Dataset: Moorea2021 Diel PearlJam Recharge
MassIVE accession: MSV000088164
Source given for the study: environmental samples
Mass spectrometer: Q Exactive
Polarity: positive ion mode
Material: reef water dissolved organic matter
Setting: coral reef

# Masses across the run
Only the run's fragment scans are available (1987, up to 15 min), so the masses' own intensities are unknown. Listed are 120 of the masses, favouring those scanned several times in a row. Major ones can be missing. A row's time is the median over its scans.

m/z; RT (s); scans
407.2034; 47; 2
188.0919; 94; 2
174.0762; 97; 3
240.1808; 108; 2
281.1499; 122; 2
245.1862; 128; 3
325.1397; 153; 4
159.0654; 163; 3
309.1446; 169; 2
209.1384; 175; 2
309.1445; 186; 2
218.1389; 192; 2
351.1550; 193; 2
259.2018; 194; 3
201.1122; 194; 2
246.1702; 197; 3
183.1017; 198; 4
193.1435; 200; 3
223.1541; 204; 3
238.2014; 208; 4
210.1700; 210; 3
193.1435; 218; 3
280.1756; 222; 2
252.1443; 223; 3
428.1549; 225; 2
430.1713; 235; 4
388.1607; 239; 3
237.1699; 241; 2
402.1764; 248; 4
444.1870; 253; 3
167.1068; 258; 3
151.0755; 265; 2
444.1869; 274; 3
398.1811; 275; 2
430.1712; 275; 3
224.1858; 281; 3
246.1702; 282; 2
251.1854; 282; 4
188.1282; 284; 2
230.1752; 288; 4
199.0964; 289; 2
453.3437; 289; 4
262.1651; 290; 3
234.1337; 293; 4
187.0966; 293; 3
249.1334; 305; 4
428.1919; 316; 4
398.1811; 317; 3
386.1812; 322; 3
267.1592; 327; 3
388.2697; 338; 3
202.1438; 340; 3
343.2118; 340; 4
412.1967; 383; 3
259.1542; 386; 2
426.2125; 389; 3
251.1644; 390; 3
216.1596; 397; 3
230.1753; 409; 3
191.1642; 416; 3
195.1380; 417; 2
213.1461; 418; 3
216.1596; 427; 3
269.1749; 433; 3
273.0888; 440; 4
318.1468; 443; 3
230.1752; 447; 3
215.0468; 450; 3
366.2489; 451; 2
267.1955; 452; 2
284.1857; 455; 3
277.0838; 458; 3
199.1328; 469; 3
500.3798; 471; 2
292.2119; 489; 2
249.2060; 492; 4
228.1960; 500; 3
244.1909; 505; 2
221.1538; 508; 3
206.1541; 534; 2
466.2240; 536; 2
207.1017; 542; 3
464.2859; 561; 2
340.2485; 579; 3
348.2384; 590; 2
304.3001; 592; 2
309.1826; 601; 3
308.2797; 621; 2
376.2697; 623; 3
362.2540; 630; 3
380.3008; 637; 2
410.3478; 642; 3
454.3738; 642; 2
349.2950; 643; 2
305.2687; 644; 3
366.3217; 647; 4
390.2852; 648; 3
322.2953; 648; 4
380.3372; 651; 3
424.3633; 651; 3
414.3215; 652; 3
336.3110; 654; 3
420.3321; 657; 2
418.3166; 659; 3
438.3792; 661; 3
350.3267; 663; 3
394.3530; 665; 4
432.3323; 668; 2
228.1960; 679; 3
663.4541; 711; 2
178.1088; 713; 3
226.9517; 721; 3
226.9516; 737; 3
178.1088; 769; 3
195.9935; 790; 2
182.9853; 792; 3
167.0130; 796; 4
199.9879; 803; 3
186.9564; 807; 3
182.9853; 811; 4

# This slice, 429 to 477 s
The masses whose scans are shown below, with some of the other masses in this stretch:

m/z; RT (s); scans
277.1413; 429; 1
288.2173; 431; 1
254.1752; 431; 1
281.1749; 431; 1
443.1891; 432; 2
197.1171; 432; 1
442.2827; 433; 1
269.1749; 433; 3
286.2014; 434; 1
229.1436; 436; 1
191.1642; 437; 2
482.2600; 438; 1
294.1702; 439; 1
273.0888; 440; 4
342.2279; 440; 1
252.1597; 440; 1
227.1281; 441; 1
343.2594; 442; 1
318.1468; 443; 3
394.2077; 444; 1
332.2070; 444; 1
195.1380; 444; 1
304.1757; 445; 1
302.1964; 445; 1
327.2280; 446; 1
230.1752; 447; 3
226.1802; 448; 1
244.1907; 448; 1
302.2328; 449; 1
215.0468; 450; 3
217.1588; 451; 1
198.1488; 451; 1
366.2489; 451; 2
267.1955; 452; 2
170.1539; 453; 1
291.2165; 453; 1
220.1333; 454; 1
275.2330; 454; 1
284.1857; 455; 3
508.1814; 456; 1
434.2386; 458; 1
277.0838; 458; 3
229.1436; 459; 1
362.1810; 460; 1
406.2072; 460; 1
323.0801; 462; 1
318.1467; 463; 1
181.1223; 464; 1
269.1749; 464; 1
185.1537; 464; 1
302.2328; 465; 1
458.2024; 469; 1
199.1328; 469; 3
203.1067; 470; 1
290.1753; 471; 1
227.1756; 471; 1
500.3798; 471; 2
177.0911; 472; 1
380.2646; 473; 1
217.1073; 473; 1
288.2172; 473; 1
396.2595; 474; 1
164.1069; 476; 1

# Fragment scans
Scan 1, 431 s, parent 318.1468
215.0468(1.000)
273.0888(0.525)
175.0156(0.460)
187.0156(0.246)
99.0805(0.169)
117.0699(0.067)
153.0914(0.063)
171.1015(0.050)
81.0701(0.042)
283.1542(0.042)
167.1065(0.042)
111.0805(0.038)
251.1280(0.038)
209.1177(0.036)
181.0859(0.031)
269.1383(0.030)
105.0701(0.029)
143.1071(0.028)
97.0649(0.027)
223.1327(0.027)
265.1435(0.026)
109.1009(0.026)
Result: Neutral losses: C2H7N to 273.0888. Formula candidates: C14H25NO5P+ 0.73. If right, neutral C14H24NO5P, [M+H]+. Under C14H25NO5P+: fragment formulas: 273.0888 C12H18O5P+, 215.0468 C9H12O4P+, 187.0156 C7H8O4P+, 175.0156 C6H8O4P+, 167.1065 C10H15O2+, 153.0914 C9H13O2+, 117.0699 C9H9+, 99.0805 C6H11O+, 81.0701 C6H9+. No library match.

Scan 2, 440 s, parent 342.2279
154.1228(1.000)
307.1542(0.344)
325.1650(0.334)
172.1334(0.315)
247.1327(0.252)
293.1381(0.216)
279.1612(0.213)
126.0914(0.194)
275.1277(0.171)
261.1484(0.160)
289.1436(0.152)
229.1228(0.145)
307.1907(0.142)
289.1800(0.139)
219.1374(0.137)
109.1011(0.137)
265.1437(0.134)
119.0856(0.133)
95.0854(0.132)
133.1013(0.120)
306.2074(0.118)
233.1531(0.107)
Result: Ion C18H32NO5+, likely [M+H]+ of C18H31NO5; structure open.
Annotated peaks:
- 307.1907 C18H27O4+ (loss of H2O + NH3)
- 306.2074 C18H28NO3+ (loss of 2 H2O)
- 289.1800 C18H25O3+ (loss of 2 H2O + NH3)
- 265.1437 C15H21O4+
- 261.1484 C16H21O3+
- 247.1327 C15H19O3+
- 233.1531 C15H21O2+
- 229.1228 C15H17O2+
- 172.1334 C9H18NO2+
- 154.1228 C9H16NO+
- 133.1013 C10H13+
- 126.0914 C7H12NO+
- 119.0856 C9H11+
- 109.1011 C8H13+
- 95.0854 C7H11+

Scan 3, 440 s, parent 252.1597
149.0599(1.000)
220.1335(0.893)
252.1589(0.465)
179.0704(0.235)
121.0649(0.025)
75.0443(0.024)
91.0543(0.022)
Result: Ion C14H22NO3+, likely [M+H]+ of C14H21NO3; structure open. Class: Benzene and substituted derivatives.
Annotated peaks:
- 252.1589 C14H22NO3+ precursor
- 220.1335 C13H18NO2+ (loss of CH4O)
- 179.0704 C10H11O3+ (loss of C4H11N)
- 149.0599 C9H9O2+
Possible structures for C14H21NO3 [M+H]+ (probability):
- CCN(CC)C(=O)c1cccc(C(OC)OC)c1 (in silico) 0.14
- N,N-diethyl-4-methoxy-3-(methoxymethyl)benzamide, CCN(CC)C(=O)c1ccc(OC)c(COC)c1 0.04
- none of these 0.82

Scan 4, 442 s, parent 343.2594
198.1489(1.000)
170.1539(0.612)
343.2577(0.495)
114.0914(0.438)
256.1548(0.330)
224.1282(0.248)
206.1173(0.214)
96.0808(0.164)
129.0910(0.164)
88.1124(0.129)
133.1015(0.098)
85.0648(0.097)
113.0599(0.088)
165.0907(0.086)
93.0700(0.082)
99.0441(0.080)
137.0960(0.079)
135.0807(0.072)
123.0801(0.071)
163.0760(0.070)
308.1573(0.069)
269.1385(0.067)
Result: Ion C18H35N2O4+, likely [M+H]+ of C18H34N2O4; structure open. Class: Fatty Acyls.
Annotated peaks:
- 343.2577 C18H35N2O4+ precursor
- 256.1548 C13H22NO4+ (loss of C5H13N)
- 198.1489 C11H20NO2+
- 170.1539 C10H20NO+
- 165.0907 C10H13O2+
- 163.0760 C10H11O2+
- 137.0960 C9H13O+
- 135.0807 C9H11O+
- 133.1015 C10H13+
- 129.0910 C7H13O2+
- 123.0801 C8H11O+
- 114.0914 C6H12NO+
- 113.0599 C6H9O2+
- 99.0441 C5H7O2+
- 96.0808 C6H10N+
- 93.0700 C7H9+
- 88.1124 C5H14N+
- 85.0648 C5H9O+

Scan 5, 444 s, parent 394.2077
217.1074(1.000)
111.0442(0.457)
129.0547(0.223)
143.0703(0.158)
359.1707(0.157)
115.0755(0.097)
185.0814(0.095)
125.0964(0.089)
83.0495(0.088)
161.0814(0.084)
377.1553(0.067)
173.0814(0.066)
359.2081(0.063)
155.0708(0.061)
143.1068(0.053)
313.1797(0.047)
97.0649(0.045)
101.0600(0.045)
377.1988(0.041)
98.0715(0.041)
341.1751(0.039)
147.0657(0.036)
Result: Ion C17H32NO9+, likely [M+NH4]+ of C17H28O9; structure open.
Annotated peaks:
- 359.1707 C17H27O8+ (loss of H2O + NH3)
- 217.1074 C10H17O5+
- 185.0814 C9H13O4+
- 173.0814 C8H13O4+
- 161.0814 C7H13O4+
- 155.0708 C8H11O3+
- 143.1068 C8H15O2+
- 143.0703 C7H11O3+
- 129.0547 C6H9O3+
- 125.0964 C8H13O+
- 115.0755 C6H11O2+
- 111.0442 C6H7O2+
- 101.0600 C5H9O2+
- 97.0649 C6H9O+
- 83.0495 C5H7O+

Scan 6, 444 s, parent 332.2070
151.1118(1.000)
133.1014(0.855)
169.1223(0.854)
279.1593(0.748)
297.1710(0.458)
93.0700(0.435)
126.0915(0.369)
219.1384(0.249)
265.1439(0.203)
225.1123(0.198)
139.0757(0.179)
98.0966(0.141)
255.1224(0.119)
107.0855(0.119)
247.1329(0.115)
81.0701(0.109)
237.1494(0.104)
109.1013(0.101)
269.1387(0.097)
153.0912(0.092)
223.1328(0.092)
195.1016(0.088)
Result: The ion is C16H30NO6+.
Annotated peaks:
- 297.1710 C16H25O5+ (loss of H2O + NH3)
- 279.1593 C16H23O4+ (loss of 2 H2O + NH3)
- 269.1387 C14H21O5+
- 265.1439 C15H21O4+
- 255.1224 C13H19O5+
- 247.1329 C15H19O3+
- 237.1494 C14H21O3+
- 223.1328 C13H19O3+
- 219.1384 C14H19O2+
- 169.1223 C10H17O2+
- 153.0912 C9H13O2+
- 151.1118 C10H15O+
- 139.0757 C8H11O2+
- 133.1014 C10H13+
- 109.1013 C8H13+
- 107.0855 C8H11+
- 93.0700 C7H9+
- 81.0701 C6H9+

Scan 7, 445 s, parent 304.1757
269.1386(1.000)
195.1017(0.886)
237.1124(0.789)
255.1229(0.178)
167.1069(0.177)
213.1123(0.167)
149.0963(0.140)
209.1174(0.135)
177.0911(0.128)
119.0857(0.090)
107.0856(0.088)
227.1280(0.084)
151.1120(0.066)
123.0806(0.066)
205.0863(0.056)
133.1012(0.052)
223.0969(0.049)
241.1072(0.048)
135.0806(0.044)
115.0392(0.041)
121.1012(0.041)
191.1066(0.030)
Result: The ion is C14H26NO6+.
Annotated peaks:
- 269.1386 C14H21O5+ (loss of H2O + NH3)
- 255.1229 C13H19O5+
- 241.1072 C12H17O5+
- 237.1124 C13H17O4+
- 227.1280 C12H19O4+ (loss of C2H7NO2)
- 223.0969 C12H15O4+
- 213.1123 C11H17O4+ (loss of C3H9NO2)
- 209.1174 C12H17O3+
- 205.0863 C12H13O3+
- 195.1017 C11H15O3+
- 177.0911 C11H13O2+
- 167.1069 C10H15O2+
- 151.1120 C10H15O+
- 149.0963 C10H13O+
- 135.0806 C9H11O+
- 133.1012 C10H13+
- 123.0806 C8H11O+
- 121.1012 C9H13+
- 119.0857 C9H11+
- 115.0392 C5H7O3+
- 107.0856 C8H11+

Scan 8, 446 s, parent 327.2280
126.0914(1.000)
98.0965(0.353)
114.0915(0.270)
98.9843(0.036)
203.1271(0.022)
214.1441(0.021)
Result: Tentative composition C17H31N2O4+. Another ion of the same compound would help confirm this.
Annotated peaks:
- 126.0914 C7H12NO+
- 114.0915 C6H12NO+
- 98.0965 C6H12N+

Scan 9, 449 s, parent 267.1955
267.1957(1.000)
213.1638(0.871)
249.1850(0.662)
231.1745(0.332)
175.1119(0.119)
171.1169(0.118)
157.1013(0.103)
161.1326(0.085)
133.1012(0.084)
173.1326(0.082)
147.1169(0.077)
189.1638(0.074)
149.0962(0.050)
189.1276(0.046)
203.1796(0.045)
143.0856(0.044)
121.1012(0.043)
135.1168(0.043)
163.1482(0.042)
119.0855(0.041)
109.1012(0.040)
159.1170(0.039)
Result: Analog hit: aphidicolin | CC1(CO)C(O)CCC2(C)C1CCC1CC3CC12CCC3(O)CO | [M+H-H2O]+ | delta -54.0470 | -C4H6. (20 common, 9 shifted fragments) That gives C16H27O3+. The formula is firmer than the structure.
Annotated peaks:
- 267.1957 C16H27O3+ precursor
- 249.1850 C16H25O2+ (loss of H2O)
- 231.1745 C16H23O+ (loss of 2 H2O)
- 213.1638 C16H21+ (loss of 3 H2O)
- 203.1796 C15H23+ (loss of CH2O2 + H2O)
- 189.1276 C13H17O+
- 173.1326 C13H17+
- 171.1169 C13H15+
- 161.1326 C12H17+
- 149.0962 C10H13O+
- 147.1169 C11H15+
- 143.0856 C11H11+
- 135.1168 C10H15+
- 133.1012 C10H13+
- 121.1012 C9H13+
- 119.0855 C9H11+
- 109.1012 C8H13+

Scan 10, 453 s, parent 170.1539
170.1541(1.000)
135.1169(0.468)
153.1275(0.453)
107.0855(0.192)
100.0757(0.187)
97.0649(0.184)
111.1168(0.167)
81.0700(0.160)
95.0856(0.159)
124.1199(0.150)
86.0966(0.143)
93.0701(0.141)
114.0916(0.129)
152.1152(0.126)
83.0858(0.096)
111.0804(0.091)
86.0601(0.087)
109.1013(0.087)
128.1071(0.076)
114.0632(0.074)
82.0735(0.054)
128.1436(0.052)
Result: The ion is C10H20NO+.
Annotated peaks:
- 170.1541 C10H20NO+ precursor
- 153.1275 C10H17O+ (loss of NH3)
- 135.1169 C10H15+ (loss of H2O + NH3)
- 128.1436 C8H18N+ (loss of C2H2O)
- 128.1071 C7H14NO+ (loss of C3H6)
- 114.0916 C6H12NO+ (loss of C4H8)
- 111.1168 C8H15+ (loss of C2H5NO)
- 111.0804 C7H11O+ (loss of C3H9N)
- 109.1013 C8H13+ (loss of C2H7NO)
- 107.0855 C8H11+
- 100.0757 C5H10NO+ (loss of C5H10)
- 97.0649 C6H9O+ (loss of C4H11N)
- 95.0856 C7H11+ (loss of C3H9NO)
- 93.0701 C7H9+
- 86.0966 C5H12N+ (loss of C5H8O)
- 86.0601 C4H8NO+ (loss of C6H12)
- 83.0858 C6H11+ (loss of C4H9NO)
- 81.0700 C6H9+ (loss of C4H11NO)

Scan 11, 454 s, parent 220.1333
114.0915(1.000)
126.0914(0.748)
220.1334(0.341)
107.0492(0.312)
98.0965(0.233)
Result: Ion C13H18NO2+, likely [M+H]+ of C13H17NO2; structure open.
Annotated peaks:
- 220.1334 C13H18NO2+ precursor
- 126.0914 C7H12NO+ (loss of C6H6O)
- 114.0915 C6H12NO+
- 107.0492 C7H7O+
- 98.0965 C6H12N+

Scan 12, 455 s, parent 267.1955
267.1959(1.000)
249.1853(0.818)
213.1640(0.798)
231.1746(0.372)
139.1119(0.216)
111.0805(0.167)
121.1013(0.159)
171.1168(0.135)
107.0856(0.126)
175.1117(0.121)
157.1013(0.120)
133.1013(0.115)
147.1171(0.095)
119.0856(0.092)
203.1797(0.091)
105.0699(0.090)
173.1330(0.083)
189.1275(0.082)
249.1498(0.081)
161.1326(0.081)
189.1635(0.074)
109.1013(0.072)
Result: Ion C16H27O3+, likely [M+H]+ of C16H26O3; structure open.
Annotated peaks:
- 267.1959 C16H27O3+ precursor
- 249.1853 C16H25O2+ (loss of H2O)
- 231.1746 C16H23O+ (loss of 2 H2O)
- 213.1640 C16H21+ (loss of 3 H2O)
- 203.1797 C15H23+ (loss of CH2O2 + H2O)
- 189.1635 C14H21+ (loss of C2H6O3)
- 189.1275 C13H17O+
- 173.1330 C13H17+
- 171.1168 C13H15+
- 161.1326 C12H17+
- 147.1171 C11H15+
- 139.1119 C9H15O+
- 133.1013 C10H13+
- 121.1013 C9H13+
- 119.0856 C9H11+
- 111.0805 C7H11O+
- 109.1013 C8H13+
- 107.0856 C8H11+
- 105.0699 C8H9+

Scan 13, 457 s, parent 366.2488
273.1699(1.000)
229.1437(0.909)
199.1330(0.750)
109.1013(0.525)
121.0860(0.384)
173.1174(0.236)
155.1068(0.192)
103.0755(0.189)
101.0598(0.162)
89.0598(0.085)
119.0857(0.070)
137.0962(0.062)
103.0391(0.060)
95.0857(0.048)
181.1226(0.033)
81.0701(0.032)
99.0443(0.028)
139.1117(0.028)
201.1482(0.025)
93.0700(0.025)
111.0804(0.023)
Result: Ion C17H36NO7+, likely [M+NH4]+ of C17H32O7; structure open.
Annotated peaks:
- 273.1699 C14H25O5+
- 199.1330 C11H19O3+
- 173.1174 C9H17O3+
- 155.1068 C9H15O2+
- 137.0962 C9H13O+
- 121.0860 C5H13O3+
- 119.0857 C9H11+
- 109.1013 C8H13+
- 103.0755 C5H11O2+
- 103.0391 C4H7O3+
- 101.0598 C5H9O2+
- 95.0857 C7H11+
- 89.0598 C4H9O2+

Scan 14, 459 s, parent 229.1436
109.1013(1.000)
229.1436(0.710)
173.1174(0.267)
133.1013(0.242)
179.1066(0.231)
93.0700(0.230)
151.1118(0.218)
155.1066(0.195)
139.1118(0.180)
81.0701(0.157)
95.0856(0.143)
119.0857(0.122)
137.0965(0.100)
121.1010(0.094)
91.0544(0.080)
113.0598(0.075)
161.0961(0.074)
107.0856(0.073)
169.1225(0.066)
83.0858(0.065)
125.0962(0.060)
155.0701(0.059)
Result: The ion is C12H21O4+.
Annotated peaks:
- 229.1436 C12H21O4+ precursor
- 179.1066 C11H15O2+
- 173.1174 C9H17O3+ (loss of C3H4O)
- 169.1225 C10H17O2+ (loss of C2H4O2)
- 161.0961 C11H13O+
- 155.1066 C9H15O2+ (loss of C3H6O2)
- 155.0701 C8H11O3+ (loss of C4H10O)
- 151.1118 C10H15O+ (loss of C2H6O3)
- 139.1118 C9H15O+ (loss of C3H6O3)
- 137.0965 C9H13O+ (loss of C3H8O3)
- 133.1013 C10H13+
- 125.0962 C8H13O+
- 121.1010 C9H13+
- 119.0857 C9H11+
- 113.0598 C6H9O2+
- 109.1013 C8H13+
- 107.0856 C8H11+
- 95.0856 C7H11+
- 93.0700 C7H9+
- 91.0544 C7H7+
- 83.0858 C6H11+
- 81.0701 C6H9+

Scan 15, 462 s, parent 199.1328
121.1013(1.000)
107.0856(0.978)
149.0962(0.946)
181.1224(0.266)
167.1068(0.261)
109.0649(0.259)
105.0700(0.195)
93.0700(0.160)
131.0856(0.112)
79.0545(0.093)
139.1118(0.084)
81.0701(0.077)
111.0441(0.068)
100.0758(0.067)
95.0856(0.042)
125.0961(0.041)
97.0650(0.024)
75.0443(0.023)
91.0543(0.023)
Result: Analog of Methyl jasmonate (CCC=CCC1C(=O)CCC1CC(=O)OC); mass difference -26.0157, -C2H2. 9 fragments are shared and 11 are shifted. So [M+H]+ of C11H18O3. The scaffold is a hypothesis.
Annotated peaks:
- 181.1224 C11H17O2+ (loss of H2O)
- 167.1068 C10H15O2+ (loss of CH4O)
- 149.0962 C10H13O+
- 139.1118 C9H15O+ (loss of C2H4O2)
- 131.0856 C10H11+
- 125.0961 C8H13O+ (loss of C3H6O2)
- 121.1013 C9H13+ (loss of C2H6O3)
- 111.0441 C6H7O2+ (loss of C5H12O)
- 109.0649 C7H9O+ (loss of C4H10O2)
- 107.0856 C8H11+ (loss of C3H8O3)
- 105.0700 C8H9+
- 97.0650 C6H9O+
- 95.0856 C7H11+
- 93.0700 C7H9+
- 91.0543 C7H7+
- 81.0701 C6H9+
- 79.0545 C6H7+

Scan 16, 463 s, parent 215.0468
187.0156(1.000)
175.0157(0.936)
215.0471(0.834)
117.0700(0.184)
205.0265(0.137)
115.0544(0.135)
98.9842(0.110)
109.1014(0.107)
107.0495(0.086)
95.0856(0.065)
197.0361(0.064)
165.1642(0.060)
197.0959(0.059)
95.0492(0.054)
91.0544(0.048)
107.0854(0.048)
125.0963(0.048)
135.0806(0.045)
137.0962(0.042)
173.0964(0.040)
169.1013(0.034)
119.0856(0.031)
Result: The ion is C9H12O4P+.
Annotated peaks:
- 215.0471 C9H12O4P+ precursor
- 197.0361 C9H10O3P+ (loss of H2O)
- 187.0156 C7H8O4P+ (loss of C2H4)
- 175.0157 C6H8O4P+ (loss of C3H4)
- 135.0806 C9H11O+ (loss of HPO3)
- 117.0700 C9H9+ (loss of H3PO4)
- 115.0544 C9H7+
- 107.0854 C8H11+
- 107.0495 C7H7O+
- 98.9842 H4O4P+
- 95.0856 C7H11+
- 95.0492 C6H7O+
- 91.0544 C7H7+

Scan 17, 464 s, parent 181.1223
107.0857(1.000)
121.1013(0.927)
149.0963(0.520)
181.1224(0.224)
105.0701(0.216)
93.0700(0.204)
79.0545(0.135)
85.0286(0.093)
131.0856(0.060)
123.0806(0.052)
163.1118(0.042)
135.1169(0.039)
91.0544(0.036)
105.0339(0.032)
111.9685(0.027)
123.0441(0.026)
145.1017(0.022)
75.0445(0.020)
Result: The ion is C11H17O2+.
Annotated peaks:
- 181.1224 C11H17O2+ precursor
- 163.1118 C11H15O+ (loss of H2O)
- 149.0963 C10H13O+ (loss of CH4O)
- 131.0856 C10H11+
- 123.0806 C8H11O+ (loss of C3H6O)
- 121.1013 C9H13+ (loss of C2H4O2)
- 107.0857 C8H11+ (loss of C3H6O2)
- 105.0701 C8H9+ (loss of C3H8O2)
- 93.0700 C7H9+ (loss of C4H8O2)
- 85.0286 C4H5O2+ (loss of C7H12)
- 79.0545 C6H7+

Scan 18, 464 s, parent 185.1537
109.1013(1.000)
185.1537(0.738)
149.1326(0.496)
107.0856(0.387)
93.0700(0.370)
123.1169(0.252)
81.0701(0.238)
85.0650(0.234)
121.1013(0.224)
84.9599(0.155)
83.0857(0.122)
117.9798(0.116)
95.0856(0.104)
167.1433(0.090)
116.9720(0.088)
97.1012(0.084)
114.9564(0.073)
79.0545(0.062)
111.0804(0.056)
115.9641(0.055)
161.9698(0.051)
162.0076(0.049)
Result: Ion C11H21O2+, likely [M+H]+ of C11H20O2; structure open.
Annotated peaks:
- 185.1537 C11H21O2+ precursor
- 167.1433 C11H19O+ (loss of H2O)
- 149.1326 C11H17+ (loss of 2 H2O)
- 123.1169 C9H15+ (loss of C2H6O2)
- 121.1013 C9H13+
- 111.0804 C7H11O+ (loss of C4H10O)
- 109.1013 C8H13+ (loss of C3H8O2)
- 107.0856 C8H11+
- 97.1012 C7H13+ (loss of C4H8O2)
- 95.0856 C7H11+ (loss of C4H10O2)
- 93.0700 C7H9+
- 85.0650 C5H9O+
- 83.0857 C6H11+
- 81.0701 C6H9+
- 79.0545 C6H7+

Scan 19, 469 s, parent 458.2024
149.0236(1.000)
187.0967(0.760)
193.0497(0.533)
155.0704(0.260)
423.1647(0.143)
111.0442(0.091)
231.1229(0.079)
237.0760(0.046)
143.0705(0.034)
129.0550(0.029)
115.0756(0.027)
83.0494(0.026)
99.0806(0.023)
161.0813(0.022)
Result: Ion C21H32NO10+, likely [M+NH4]+ of C21H28O10; structure open. Class: Carboxylic acids and derivatives.
Annotated peaks:
- 423.1647 C21H27O9+ (loss of H2O + NH3)
- 237.0760 C12H13O5+
- 231.1229 C11H19O5+
- 193.0497 C10H9O4+
- 187.0967 C9H15O4+
- 155.0704 C8H11O3+
- 149.0236 C8H5O3+
- 111.0442 C6H7O2+

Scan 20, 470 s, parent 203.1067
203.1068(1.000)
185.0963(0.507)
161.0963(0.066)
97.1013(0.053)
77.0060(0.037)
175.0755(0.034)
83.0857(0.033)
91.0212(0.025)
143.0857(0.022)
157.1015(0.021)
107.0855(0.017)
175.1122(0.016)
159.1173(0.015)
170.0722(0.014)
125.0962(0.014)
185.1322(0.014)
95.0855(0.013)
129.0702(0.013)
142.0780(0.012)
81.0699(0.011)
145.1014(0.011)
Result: The ion is C13H15O2+.
Annotated peaks:
- 203.1068 C13H15O2+ precursor
- 185.0963 C13H13O+ (loss of H2O)
- 175.0755 C11H11O2+ (loss of C2H4)
- 161.0963 C11H13O+ (loss of C2H2O)
- 157.1015 C12H13+ (loss of CH2O2)
- 143.0857 C11H11+ (loss of C2H4O2)
- 83.0857 C6H11+

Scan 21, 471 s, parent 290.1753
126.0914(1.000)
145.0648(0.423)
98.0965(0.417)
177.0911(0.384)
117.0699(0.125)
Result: The ion is C17H24NO3+.
Annotated peaks:
- 177.0911 C11H13O2+
- 145.0648 C10H9O+
- 126.0914 C7H12NO+
- 117.0699 C9H9+
- 98.0965 C6H12N+

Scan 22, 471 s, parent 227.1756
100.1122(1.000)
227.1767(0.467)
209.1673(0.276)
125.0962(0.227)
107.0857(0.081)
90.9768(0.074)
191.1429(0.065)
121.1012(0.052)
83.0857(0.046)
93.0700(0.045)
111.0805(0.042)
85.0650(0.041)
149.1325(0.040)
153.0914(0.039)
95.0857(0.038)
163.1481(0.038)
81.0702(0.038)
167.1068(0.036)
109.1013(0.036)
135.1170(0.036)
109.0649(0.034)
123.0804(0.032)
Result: The ion is C12H23N2O2+.
Annotated peaks:
- 227.1767 C12H23N2O2+ precursor
- 125.0962 C8H13O+
- 121.1012 C9H13+
- 111.0805 C7H11O+
- 107.0857 C8H11+
- 100.1122 C6H14N+
- 93.0700 C7H9+
- 85.0650 C5H9O+
- 83.0857 C6H11+

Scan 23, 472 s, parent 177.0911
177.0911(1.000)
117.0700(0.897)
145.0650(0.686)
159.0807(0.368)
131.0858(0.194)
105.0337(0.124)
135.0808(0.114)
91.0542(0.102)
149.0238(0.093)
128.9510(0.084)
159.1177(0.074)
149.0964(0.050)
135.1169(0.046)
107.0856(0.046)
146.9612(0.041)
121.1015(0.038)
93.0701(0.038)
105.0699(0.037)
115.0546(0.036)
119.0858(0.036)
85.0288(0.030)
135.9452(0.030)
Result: The ion is C11H13O2+.
Annotated peaks:
- 177.0911 C11H13O2+ precursor
- 159.0807 C11H11O+ (loss of H2O)
- 149.0964 C10H13O+ (loss of CO)
- 145.0650 C10H9O+ (loss of CH4O)
- 135.0808 C9H11O+ (loss of C2H2O)
- 131.0858 C10H11+ (loss of CH2O2)
- 121.1015 C9H13+ (loss of C2O2)
- 117.0700 C9H9+ (loss of C2H4O2)
- 115.0546 C9H7+ (loss of C2H6O2)
- 107.0856 C8H11+ (loss of C3H2O2)
- 105.0699 C8H9+ (loss of C3H4O2)
- 105.0337 C7H5O+ (loss of C4H8O)
- 93.0701 C7H9+ (loss of C4H4O2)
- 91.0542 C7H7+ (loss of C4H6O2)

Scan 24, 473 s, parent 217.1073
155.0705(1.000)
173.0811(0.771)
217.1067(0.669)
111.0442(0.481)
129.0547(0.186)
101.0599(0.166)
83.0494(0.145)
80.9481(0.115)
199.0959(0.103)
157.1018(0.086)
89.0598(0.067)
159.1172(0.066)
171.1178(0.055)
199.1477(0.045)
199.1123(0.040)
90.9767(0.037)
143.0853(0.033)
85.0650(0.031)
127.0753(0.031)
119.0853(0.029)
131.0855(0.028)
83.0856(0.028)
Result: The ion is C10H17O5+. Possibly formed in the source.
Annotated peaks:
- 217.1067 C10H17O5+ precursor
- 199.0959 C10H15O4+ (loss of H2O)
- 173.0811 C8H13O4+ (loss of C2H4O)
- 155.0705 C8H11O3+ (loss of C2H6O2)
- 129.0547 C6H9O3+ (loss of C4H8O2)
- 111.0442 C6H7O2+
- 101.0599 C5H9O2+
- 89.0598 C4H9O2+
- 83.0494 C5H7O+

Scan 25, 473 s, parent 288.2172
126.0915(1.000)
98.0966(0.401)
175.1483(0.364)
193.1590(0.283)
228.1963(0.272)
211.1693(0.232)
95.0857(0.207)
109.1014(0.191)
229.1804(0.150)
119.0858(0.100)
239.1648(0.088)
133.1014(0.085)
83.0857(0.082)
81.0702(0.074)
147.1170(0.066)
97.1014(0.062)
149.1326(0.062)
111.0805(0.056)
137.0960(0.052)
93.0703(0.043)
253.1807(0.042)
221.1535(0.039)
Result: The ion is C15H30NO4+.
Annotated peaks:
- 253.1807 C15H25O3+ (loss of H2O + NH3)
- 239.1648 C14H23O3+
- 229.1804 C13H25O3+ (loss of C2H5NO)
- 228.1963 C13H26NO2+ (loss of C2H4O2)
- 211.1693 C13H23O2+ (loss of C2H7NO2)
- 193.1590 C13H21O+
- 175.1483 C13H19+
- 149.1326 C11H17+
- 147.1170 C11H15+
- 137.0960 C9H13O+
- 133.1014 C10H13+
- 119.0858 C9H11+
- 111.0805 C7H11O+
- 109.1014 C8H13+
- 97.1014 C7H13+
- 95.0857 C7H11+
- 93.0703 C7H9+
- 83.0857 C6H11+
- 81.0702 C6H9+

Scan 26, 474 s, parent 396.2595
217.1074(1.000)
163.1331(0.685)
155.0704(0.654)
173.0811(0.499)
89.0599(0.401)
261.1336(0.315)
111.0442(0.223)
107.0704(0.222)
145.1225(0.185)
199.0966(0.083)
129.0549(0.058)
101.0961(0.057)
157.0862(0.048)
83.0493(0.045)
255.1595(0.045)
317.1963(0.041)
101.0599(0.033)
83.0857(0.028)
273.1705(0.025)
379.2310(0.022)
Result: Ion C18H38NO8+, likely [M+NH4]+ of C18H34O8; structure open.
Annotated peaks:
- 317.1963 C16H29O6+
- 217.1074 C10H17O5+
- 199.0966 C10H15O4+
- 173.0811 C8H13O4+
- 163.1331 C8H19O3+
- 157.0862 C8H13O3+
- 155.0704 C8H11O3+
- 145.1225 C8H17O2+
- 129.0549 C6H9O3+
- 111.0442 C6H7O2+
- 107.0704 C4H11O3+
- 101.0961 C6H13O+
- 89.0599 C4H9O2+
- 83.0493 C5H7O+
Possible structures for C18H34O8 [M+NH4]+ (probability):
- CCCCOCCOCCOC(=O)CCCCC(=O)OCCOCCO (in silico) 0.19
- none of these 0.81

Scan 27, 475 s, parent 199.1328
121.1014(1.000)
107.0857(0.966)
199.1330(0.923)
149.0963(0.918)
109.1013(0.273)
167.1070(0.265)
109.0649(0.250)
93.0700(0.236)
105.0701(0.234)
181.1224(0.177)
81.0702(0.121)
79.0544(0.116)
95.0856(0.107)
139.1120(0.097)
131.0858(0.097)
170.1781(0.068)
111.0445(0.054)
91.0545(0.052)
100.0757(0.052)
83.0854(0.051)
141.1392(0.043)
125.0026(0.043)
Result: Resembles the [M+H]+ spectrum of Methyl jasmonate (CCC=CCC1C(=O)CCC1CC(=O)OC, m/z 225.1485); the precursor differs by -C2H2. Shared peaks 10, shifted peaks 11. Ion C11H19O3+, neutral C11H18O3. The formula is firmer than the structure.
Annotated peaks:
- 199.1330 C11H19O3+ precursor
- 181.1224 C11H17O2+ (loss of H2O)
- 167.1070 C10H15O2+ (loss of CH4O)
- 149.0963 C10H13O+
- 139.1120 C9H15O+ (loss of C2H4O2)
- 131.0858 C10H11+
- 121.1014 C9H13+ (loss of C2H6O3)
- 111.0445 C6H7O2+ (loss of C5H12O)
- 109.1013 C8H13+ (loss of C3H6O3)
- 109.0649 C7H9O+ (loss of C4H10O2)
- 107.0857 C8H11+ (loss of C3H8O3)
- 105.0701 C8H9+
- 95.0856 C7H11+
- 93.0700 C7H9+
- 91.0545 C7H7+
- 83.0854 C6H11+
- 81.0702 C6H9+
- 79.0544 C6H7+

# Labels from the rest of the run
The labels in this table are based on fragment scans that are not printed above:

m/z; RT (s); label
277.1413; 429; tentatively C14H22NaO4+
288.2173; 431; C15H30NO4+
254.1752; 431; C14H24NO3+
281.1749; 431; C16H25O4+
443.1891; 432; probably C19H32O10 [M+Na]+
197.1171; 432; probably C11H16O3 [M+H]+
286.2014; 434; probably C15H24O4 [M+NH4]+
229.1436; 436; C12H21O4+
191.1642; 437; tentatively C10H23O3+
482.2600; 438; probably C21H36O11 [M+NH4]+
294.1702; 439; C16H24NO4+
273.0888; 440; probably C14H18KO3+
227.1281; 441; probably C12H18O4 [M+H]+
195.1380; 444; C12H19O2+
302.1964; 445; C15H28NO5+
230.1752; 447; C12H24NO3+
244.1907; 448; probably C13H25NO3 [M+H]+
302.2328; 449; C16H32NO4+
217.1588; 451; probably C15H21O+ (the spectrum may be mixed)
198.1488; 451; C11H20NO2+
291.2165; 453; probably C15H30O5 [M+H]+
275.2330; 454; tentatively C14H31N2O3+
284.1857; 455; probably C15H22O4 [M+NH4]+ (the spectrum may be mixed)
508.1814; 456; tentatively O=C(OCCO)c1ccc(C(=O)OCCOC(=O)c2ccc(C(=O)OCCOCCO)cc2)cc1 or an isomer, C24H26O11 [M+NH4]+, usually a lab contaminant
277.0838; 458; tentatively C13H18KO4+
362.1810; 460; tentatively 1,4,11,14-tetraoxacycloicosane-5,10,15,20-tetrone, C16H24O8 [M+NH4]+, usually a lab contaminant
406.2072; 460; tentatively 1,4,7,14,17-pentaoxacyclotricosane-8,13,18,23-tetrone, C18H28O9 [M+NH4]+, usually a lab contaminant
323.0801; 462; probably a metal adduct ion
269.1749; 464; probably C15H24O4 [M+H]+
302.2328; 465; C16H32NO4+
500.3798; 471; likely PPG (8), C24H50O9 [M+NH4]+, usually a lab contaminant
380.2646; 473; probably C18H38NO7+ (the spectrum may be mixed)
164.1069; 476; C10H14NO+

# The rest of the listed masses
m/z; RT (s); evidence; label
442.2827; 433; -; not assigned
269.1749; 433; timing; probably [M+H]+ of the molecule that gives 286.2014 (C15H24O4)
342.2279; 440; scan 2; probably C18H31NO5 [M+H]+
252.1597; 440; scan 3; probably C14H21NO3 [M+H]+
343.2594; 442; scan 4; probably C18H34N2O4 [M+H]+
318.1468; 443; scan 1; not assigned
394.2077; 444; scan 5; probably C17H28O9 [M+NH4]+
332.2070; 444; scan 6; C16H30NO6+
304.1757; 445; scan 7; C14H26NO6+
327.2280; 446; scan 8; tentatively C17H31N2O4+
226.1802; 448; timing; probably [M+H-H2O]+ of the molecule that gives 244.1907 (C13H25NO3)
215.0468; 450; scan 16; C9H12O4P+
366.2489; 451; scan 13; probably C17H32O7 [M+NH4]+
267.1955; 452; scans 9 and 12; probably C16H26O3 [M+H]+
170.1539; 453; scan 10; C10H20NO+
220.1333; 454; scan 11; probably C13H17NO2 [M+H]+
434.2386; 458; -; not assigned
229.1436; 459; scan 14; C12H21O4+
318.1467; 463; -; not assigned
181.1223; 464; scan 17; C11H17O2+
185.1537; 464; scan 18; probably C11H20O2 [M+H]+
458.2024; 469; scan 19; probably C21H28O10 [M+NH4]+
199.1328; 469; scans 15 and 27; probably C11H18O3 [M+H]+
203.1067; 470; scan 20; C13H15O2+
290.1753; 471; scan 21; C17H24NO3+
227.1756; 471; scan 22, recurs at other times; C12H23N2O2+ (perhaps background, or a peak's tail)
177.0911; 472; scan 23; C11H13O2+
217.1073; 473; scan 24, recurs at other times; C10H17O5+ (perhaps background, or a peak's tail)
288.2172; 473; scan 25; C15H30NO4+
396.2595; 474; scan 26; probably C18H34O8 [M+NH4]+

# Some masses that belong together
- At 434 s, 2 masses probably come from one molecule, C15H24O4: 286.2014 [M+NH4]+ and 269.1749 [M+H]+.
- At 448 s, 2 masses probably come from one molecule, C13H25NO3: 244.1907 [M+H]+ and 226.1802 [M+H-H2O]+.